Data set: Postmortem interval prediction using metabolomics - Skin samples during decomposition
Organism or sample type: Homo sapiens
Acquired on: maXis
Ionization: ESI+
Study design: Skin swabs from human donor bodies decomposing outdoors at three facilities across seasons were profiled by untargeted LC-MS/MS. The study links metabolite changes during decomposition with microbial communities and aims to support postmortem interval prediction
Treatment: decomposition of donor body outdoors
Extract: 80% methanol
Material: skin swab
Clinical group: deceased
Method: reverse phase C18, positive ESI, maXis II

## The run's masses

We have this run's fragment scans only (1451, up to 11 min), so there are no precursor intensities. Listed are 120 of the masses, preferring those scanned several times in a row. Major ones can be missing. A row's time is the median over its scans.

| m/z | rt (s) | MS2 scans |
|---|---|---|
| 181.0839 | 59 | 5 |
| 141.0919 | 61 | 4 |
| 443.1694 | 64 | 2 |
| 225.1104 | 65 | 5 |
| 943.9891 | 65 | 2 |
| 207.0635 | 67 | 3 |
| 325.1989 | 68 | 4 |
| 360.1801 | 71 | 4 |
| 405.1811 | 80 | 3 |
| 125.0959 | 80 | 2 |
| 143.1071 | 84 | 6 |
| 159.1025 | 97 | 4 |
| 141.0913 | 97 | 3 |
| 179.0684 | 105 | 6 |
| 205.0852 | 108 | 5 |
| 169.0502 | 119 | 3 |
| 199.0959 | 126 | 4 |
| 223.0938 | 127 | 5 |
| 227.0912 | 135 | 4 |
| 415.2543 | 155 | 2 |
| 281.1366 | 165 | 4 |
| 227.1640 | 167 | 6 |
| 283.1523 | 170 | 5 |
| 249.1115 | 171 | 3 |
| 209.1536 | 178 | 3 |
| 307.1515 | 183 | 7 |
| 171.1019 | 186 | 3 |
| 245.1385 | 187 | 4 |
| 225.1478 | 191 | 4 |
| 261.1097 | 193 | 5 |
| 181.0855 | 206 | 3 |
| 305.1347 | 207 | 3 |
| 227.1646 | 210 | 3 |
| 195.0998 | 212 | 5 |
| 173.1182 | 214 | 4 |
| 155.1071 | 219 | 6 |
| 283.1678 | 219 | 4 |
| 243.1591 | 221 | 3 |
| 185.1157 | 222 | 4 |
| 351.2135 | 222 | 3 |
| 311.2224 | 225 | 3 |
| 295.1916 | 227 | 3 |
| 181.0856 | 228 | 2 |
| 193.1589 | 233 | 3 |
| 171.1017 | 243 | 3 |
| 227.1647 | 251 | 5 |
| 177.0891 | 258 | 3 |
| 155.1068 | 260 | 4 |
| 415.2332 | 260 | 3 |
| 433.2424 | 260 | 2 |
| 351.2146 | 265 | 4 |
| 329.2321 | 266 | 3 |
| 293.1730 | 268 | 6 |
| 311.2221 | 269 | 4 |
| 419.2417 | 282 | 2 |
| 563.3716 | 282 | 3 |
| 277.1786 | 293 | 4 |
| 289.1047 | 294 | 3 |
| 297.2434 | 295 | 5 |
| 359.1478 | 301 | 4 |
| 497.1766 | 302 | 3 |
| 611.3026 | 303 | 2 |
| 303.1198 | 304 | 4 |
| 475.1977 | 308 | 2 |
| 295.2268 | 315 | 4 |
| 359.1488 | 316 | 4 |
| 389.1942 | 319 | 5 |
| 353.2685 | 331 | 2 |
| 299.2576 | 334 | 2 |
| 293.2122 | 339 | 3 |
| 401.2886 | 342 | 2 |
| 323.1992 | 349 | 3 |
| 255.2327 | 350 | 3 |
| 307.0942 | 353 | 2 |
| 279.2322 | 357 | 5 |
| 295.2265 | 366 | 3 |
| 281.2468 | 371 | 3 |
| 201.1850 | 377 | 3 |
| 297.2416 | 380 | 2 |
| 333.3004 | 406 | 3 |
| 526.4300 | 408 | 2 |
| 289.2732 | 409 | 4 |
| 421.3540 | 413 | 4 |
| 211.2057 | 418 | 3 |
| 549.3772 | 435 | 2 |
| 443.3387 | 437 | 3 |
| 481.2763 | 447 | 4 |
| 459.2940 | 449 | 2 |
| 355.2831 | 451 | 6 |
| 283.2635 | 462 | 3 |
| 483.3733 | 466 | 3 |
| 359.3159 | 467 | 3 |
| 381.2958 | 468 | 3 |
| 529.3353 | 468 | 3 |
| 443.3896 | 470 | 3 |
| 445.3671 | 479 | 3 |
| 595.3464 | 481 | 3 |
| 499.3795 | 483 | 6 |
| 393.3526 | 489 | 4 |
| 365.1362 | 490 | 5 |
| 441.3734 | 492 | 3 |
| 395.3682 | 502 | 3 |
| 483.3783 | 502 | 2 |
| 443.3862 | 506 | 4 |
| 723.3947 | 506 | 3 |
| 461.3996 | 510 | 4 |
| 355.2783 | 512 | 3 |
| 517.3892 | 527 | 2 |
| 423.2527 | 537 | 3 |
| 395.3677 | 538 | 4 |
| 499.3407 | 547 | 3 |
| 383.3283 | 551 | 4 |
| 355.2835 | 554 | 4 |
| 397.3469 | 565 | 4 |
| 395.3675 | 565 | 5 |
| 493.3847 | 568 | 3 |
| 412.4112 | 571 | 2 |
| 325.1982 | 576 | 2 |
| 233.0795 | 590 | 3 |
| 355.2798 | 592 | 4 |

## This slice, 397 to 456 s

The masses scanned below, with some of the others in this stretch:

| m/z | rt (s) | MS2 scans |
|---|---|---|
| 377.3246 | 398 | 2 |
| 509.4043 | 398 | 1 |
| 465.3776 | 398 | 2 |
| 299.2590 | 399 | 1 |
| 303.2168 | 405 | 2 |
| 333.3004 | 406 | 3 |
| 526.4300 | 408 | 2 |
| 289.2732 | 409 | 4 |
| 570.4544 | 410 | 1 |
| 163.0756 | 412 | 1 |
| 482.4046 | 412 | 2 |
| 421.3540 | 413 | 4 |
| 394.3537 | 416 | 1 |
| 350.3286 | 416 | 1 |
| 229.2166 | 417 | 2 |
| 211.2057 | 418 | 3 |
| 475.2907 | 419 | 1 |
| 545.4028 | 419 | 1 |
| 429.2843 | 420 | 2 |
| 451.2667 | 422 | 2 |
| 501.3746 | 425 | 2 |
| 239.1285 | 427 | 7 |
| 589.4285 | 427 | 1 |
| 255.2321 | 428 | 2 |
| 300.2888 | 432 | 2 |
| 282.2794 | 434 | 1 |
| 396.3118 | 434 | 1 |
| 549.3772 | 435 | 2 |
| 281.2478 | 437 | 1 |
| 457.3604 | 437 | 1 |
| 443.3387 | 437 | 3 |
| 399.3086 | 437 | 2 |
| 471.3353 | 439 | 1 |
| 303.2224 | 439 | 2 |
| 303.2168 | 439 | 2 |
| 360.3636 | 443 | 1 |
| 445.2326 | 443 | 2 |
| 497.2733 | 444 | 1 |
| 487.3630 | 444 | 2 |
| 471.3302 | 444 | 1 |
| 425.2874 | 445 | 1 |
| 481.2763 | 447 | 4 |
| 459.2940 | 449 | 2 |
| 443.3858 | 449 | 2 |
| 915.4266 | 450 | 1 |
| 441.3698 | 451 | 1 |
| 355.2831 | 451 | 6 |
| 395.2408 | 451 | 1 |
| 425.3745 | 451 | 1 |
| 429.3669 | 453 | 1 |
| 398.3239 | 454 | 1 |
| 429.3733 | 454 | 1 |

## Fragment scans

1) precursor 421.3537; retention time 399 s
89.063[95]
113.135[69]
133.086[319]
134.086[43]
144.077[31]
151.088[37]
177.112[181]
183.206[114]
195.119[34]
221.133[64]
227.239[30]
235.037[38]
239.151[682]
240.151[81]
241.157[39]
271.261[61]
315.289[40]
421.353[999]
Ion C23H49O6+, likely [M+H]+ of C23H48O6; structure open. Likely class: Organooxygen compounds.
Structure candidates for C23H48O6 [M+H]+, most likely first: 2-[2-[2-[2-(2-tridecoxyethoxy)ethoxy]ethoxy]ethoxy]ethanol, CCCCCCCCCCCCCOCCOCCOCCOCCOCCO, p=46%; CC(C)CC(C)CC(C)CC(C)COCCOCCOCCOCCOCCO, p=4%; CC(C)CC(C)CCCC(C)CCOCCOCCOCCOCCOCCO, p=3%; none of these, p=47%
Peak assignments: 421.353 C23H49O6+ precursor; 315.289 C19H39O3+; 271.261 C17H35O2+; 239.151 C10H23O6+; 227.239 C15H31O+

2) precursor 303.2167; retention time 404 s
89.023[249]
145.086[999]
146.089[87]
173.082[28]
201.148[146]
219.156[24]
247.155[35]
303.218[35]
[M+H]+ of C16H30O5, probably dibutyl 2-butoxybutanedioate, CCCCOC(=O)CC(OCCCC)C(=O)OCCCC.
Structure candidates for C16H30O5 [M+H]+, most likely first: dibutyl 2-butoxybutanedioate, CCCCOC(=O)CC(OCCCC)C(=O)OCCCC, p=72%; bis(2-methylpropyl) 2-(2-methylpropoxy)butanedioate, CC(C)COC(=O)CC(OCC(C)C)C(=O)OCC(C)C, p=3%; none of these, p=25%
Peak assignments: 303.218 C16H31O5+ precursor; 201.148 C11H21O3+; 145.086 C7H13O3+; 89.023 C3H5O3+

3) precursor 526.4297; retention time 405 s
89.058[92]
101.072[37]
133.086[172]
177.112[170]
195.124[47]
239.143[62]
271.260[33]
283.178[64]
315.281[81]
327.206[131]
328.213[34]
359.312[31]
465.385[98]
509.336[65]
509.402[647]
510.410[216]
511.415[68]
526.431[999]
Best ion formula, uncertain: C27H60NO8+. This ion alone may not settle the call.
Peak assignments: 526.431 C27H60NO8+ precursor; 509.402 C27H57O8+ (loss of NH3); 271.260 C17H35O2+; 195.124 C8H19O5+

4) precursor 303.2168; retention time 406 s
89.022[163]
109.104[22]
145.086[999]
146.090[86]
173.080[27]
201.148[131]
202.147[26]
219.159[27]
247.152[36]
Ion C16H31O5+, likely [M+H]+ of C16H30O5; structure open.
Structure candidates for C16H30O5 [M+H]+, most likely first: dibutyl 2-butoxybutanedioate, CCCCOC(=O)CC(OCCCC)C(=O)OCCCC, p=50%; bis(2-methylpropyl) 2-(2-methylpropoxy)butanedioate, CC(C)COC(=O)CC(OCC(C)C)C(=O)OCC(C)C, p=15%; none of these, p=35%
Peak assignments: 201.148 C11H21O3+; 145.086 C7H13O3+; 89.022 C3H5O3+

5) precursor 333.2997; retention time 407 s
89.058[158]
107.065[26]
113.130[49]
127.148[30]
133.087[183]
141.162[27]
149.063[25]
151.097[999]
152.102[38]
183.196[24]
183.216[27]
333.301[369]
[M+H]+ of C19H40O4; a weak lead is 2-[2-(2-tridecoxyethoxy)ethoxy]ethanol, CCCCCCCCCCCCCOCCOCCOCCO or something close to it.
Structure candidates for C19H40O4 [M+H]+, most likely first: 2-[2-(2-tridecoxyethoxy)ethoxy]ethanol, CCCCCCCCCCCCCOCCOCCOCCO, p=41%; none of these, p=59%
Peak assignments: 333.301 C19H41O4+ precursor; 151.097 C6H15O4+

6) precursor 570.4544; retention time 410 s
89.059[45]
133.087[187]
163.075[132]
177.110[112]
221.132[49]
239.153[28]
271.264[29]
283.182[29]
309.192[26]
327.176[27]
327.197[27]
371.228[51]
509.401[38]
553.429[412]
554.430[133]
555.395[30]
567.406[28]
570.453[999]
Best ion formula, uncertain: C29H64NO9+. This ion alone may not settle the call.
Peak assignments: 570.453 C29H64NO9+ precursor; 553.429 C29H61O9+ (loss of NH3); 509.401 C27H57O8+ (loss of C2H7NO); 371.228 C16H35O9+; 309.192 C14H29O7+; 271.264 C17H35O2+; 221.132 C17H17+; 177.110 C8H17O4+; 163.075 C10H11O2+; 133.087 C6H13O3+; 89.059 C4H9O2+

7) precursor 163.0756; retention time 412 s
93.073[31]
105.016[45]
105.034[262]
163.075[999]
Ion C10H11O2+, likely [M+H]+ of C10H10O2; structure open.
Structure candidates for C10H10O2 [M+H]+, most likely first: Allyl benzoate, C=CCOC(=O)c1ccccc1, p=35%; 1-(7-methoxycyclohepta-1,3,4,6-tetraen-1-yl)ethanone, COC1=CC=C=CC=C1C(C)=O, p=11%; Benzoylacetone, CC(=O)CC(=O)c1ccccc1, p=10%; none of these, p=44%
Peak assignments: 163.075 C10H11O2+ precursor; 105.034 C7H5O+ (loss of C3H6O)

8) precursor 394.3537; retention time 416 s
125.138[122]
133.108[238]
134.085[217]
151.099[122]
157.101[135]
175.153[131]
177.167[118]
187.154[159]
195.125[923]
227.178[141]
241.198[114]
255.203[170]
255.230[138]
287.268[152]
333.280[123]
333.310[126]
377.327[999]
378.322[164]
The ion is C21H48NO5+. A better scan would help confirm this.

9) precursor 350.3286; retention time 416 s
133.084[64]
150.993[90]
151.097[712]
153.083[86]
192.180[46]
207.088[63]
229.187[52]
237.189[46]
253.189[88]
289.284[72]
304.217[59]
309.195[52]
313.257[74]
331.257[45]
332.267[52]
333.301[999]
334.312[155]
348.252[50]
Best ion formula, uncertain: C19H44NO4+. A better scan would help confirm this.
Structure candidates for C19H40O4 [M+NH4]+, most likely first: 2-[2-(2-tridecoxyethoxy)ethoxy]ethanol, CCCCCCCCCCCCCOCCOCCOCCO, p=32%; none of these, p=68%
Peak assignments: 333.301 C19H41O4+ (loss of NH3); 151.097 C6H15O4+

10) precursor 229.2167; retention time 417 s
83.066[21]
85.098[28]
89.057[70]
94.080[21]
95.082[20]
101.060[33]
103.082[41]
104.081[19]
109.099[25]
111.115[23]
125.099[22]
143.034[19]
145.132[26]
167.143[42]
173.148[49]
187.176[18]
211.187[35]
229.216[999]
The ion is C14H29O2+. A better scan would help confirm this.

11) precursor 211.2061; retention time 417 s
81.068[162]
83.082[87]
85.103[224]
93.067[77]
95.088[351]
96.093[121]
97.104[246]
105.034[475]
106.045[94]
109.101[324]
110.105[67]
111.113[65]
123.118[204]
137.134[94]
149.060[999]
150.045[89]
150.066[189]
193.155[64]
The ion is C14H27O+. A better scan would help confirm this. Much of the strong signal is not assigned to this ion.

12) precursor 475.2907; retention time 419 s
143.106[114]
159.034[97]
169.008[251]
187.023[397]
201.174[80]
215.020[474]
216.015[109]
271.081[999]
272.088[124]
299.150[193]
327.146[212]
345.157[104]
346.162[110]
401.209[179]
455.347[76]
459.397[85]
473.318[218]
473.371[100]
The ion is C24H43O9+. A better scan would help confirm this. Much of the strong signal is not assigned to this ion.

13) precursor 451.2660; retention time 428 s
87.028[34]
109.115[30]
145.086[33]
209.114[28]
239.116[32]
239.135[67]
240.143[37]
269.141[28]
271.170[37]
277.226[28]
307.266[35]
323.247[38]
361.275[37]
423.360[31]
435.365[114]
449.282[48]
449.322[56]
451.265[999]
The ion is C23H40NaO7+. This ion alone may not settle the call.

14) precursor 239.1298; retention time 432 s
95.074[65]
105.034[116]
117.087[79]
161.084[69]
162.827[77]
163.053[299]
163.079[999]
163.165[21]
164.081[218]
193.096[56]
Best ion formula, uncertain: C13H19O4+. A better scan would help confirm this. Much of the strong signal is not assigned to this ion.

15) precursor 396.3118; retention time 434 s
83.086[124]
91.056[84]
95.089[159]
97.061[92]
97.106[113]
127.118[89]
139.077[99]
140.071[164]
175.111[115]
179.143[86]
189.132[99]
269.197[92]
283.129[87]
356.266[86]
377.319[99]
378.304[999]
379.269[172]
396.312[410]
Best ion formula, uncertain: C23H42NO4+.
Peak assignments: 396.312 C23H42NO4+ precursor; 378.304 C23H40NO3+ (loss of H2O); 179.143 C12H19O+; 175.111 C12H15O+; 140.071 C7H10NO2+; 91.056 C7H7+; 83.086 C6H11+

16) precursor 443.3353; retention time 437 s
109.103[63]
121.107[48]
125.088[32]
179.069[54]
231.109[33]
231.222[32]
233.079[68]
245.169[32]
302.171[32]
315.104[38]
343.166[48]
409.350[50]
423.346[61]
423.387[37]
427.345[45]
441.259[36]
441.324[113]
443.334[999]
Mass differences fit H2S to 409.350. Fragments with one fitting formula: 109.103 C8H13+.

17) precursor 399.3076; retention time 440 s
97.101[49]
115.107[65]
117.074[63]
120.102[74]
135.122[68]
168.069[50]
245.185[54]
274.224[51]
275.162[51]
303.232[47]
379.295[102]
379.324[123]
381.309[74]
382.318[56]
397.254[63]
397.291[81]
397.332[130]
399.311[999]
Fragments with one fitting formula: 120.102 C5H14NO2+, 97.101 C7H13+.

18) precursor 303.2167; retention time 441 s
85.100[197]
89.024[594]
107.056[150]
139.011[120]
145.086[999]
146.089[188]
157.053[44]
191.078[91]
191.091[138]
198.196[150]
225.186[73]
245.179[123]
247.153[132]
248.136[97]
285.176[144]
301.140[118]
Tentatively dibutyl 2-butoxybutanedioate, CCCCOC(=O)CC(OCCCC)C(=O)OCCCC (C16H30O5, [M+H]+). A better scan would help confirm this.
Structure candidates for C16H30O5 [M+H]+, most likely first: dibutyl 2-butoxybutanedioate, CCCCOC(=O)CC(OCCCC)C(=O)OCCCC, p=65%; none of these, p=35%
Peak assignments: 247.153 C12H23O5+ (loss of C4H8); 225.186 C14H25O2+ (loss of C2H6O3); 191.091 C8H15O5+; 145.086 C7H13O3+; 89.024 C3H5O3+; 85.100 C6H13+

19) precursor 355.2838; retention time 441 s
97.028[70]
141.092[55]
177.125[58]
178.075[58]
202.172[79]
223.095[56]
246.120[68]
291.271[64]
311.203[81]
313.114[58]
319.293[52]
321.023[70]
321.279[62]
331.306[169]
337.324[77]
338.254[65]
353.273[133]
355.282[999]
Best ion formula, uncertain: C21H39O4+. A better scan would help confirm this.

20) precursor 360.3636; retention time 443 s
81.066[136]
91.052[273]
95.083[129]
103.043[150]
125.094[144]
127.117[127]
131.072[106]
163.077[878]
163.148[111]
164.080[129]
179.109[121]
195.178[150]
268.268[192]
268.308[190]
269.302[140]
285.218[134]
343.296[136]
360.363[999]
The ion is C25H46N+. A better scan would help confirm this. Much of the strong signal is not assigned to this ion.

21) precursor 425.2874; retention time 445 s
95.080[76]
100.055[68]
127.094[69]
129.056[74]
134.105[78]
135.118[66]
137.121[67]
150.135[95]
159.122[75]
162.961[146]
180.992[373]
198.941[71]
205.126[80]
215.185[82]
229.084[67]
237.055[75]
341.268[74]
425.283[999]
Fragments with one fitting formula: 135.118 C10H15+.

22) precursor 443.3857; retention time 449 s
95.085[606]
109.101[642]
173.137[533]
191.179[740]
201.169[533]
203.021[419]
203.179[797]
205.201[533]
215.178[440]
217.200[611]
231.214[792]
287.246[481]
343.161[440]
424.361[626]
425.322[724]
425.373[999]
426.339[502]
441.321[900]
Best ion formula, uncertain: C30H51O2+.

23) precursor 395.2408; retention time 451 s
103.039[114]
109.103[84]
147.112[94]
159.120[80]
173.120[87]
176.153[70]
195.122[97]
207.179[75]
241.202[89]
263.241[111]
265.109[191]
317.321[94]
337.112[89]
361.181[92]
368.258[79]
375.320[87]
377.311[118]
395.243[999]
Fragments with one fitting formula: 147.112 C6H15N2O2+, 109.103 C8H13+, 103.039 C4H7O3+.

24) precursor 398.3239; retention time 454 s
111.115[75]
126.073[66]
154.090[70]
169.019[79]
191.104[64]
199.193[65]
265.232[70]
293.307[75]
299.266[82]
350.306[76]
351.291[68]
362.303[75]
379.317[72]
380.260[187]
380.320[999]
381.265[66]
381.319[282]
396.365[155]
Best ion formula, uncertain: C23H44NO4+.
Peak assignments: 380.320 C23H42NO3+ (loss of H2O); 362.303 C23H40NO2+ (loss of 2 H2O); 351.291 C22H39O3+ (loss of CH5NO); 350.306 C22H40NO2+ (loss of CH4O2)

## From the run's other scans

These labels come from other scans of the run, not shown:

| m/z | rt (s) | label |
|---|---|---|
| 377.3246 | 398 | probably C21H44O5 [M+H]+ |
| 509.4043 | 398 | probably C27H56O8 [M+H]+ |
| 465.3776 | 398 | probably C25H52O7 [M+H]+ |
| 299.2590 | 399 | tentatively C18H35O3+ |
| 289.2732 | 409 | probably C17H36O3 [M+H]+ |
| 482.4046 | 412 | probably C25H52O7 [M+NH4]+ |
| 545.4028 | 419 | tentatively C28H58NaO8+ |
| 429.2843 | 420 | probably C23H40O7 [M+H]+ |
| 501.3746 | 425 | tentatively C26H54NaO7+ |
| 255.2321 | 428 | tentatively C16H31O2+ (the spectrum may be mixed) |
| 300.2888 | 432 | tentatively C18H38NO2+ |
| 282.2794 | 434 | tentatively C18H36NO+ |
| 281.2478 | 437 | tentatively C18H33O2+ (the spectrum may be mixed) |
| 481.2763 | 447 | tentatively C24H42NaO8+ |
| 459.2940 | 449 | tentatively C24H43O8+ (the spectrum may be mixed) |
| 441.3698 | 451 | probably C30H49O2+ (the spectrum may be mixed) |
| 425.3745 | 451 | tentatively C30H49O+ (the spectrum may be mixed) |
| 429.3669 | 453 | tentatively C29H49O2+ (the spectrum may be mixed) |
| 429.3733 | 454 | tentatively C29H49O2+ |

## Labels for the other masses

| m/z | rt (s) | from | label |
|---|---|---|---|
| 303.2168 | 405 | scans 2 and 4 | likely dibutyl 2-butoxybutanedioate, C16H30O5 [M+H]+, usually a lab contaminant |
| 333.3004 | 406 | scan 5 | tentatively 2-[2-(2-tridecoxyethoxy)ethoxy]ethanol or an isomer, C19H40O4 [M+H]+, usually a lab contaminant |
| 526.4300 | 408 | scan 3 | tentatively C27H60NO8+ |
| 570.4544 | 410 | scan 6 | tentatively C29H64NO9+ |
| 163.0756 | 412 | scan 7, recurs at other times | probably C10H10O2 [M+H]+ (perhaps background, or a peak's tail) |
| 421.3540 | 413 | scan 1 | probably C23H48O6 [M+H]+ |
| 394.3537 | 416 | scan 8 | probably C21H48NO5+ |
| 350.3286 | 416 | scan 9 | tentatively C19H44NO4+ |
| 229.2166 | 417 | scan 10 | probably C14H29O2+ |
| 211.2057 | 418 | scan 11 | probably C14H27O+ (the spectrum may be mixed) |
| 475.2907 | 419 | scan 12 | probably C24H43O9+ (the spectrum may be mixed) |
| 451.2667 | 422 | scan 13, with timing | probably [M+Na]+ of the molecule that gives 429.2843 (C23H40O7) |
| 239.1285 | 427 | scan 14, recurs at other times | tentatively C13H19O4+ (the spectrum may be mixed) (perhaps background, or a peak's tail) |
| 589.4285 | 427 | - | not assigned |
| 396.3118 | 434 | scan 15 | tentatively C23H42NO4+ |
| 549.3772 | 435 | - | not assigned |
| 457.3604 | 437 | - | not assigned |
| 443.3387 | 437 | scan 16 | not assigned |
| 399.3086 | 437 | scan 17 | not assigned |
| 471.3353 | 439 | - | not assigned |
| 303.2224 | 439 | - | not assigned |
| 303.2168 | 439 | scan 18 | tentatively dibutyl 2-butoxybutanedioate, C16H30O5 [M+H]+, usually a lab contaminant |
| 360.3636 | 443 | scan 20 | probably C25H46N+ (the spectrum may be mixed) |
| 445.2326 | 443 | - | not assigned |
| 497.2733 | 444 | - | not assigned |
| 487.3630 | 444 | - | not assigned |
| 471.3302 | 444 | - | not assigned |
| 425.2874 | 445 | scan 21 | not assigned |
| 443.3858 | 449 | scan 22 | tentatively C30H51O2+ |
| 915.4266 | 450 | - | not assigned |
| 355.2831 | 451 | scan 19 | tentatively C21H39O4+ |
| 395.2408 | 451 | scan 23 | not assigned |
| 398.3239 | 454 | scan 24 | tentatively C23H44NO4+ |

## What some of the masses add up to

- At 420 s, 2 masses probably come from one molecule, C23H40O7: 429.2843 [M+H]+ and 451.2667 [M+Na]+.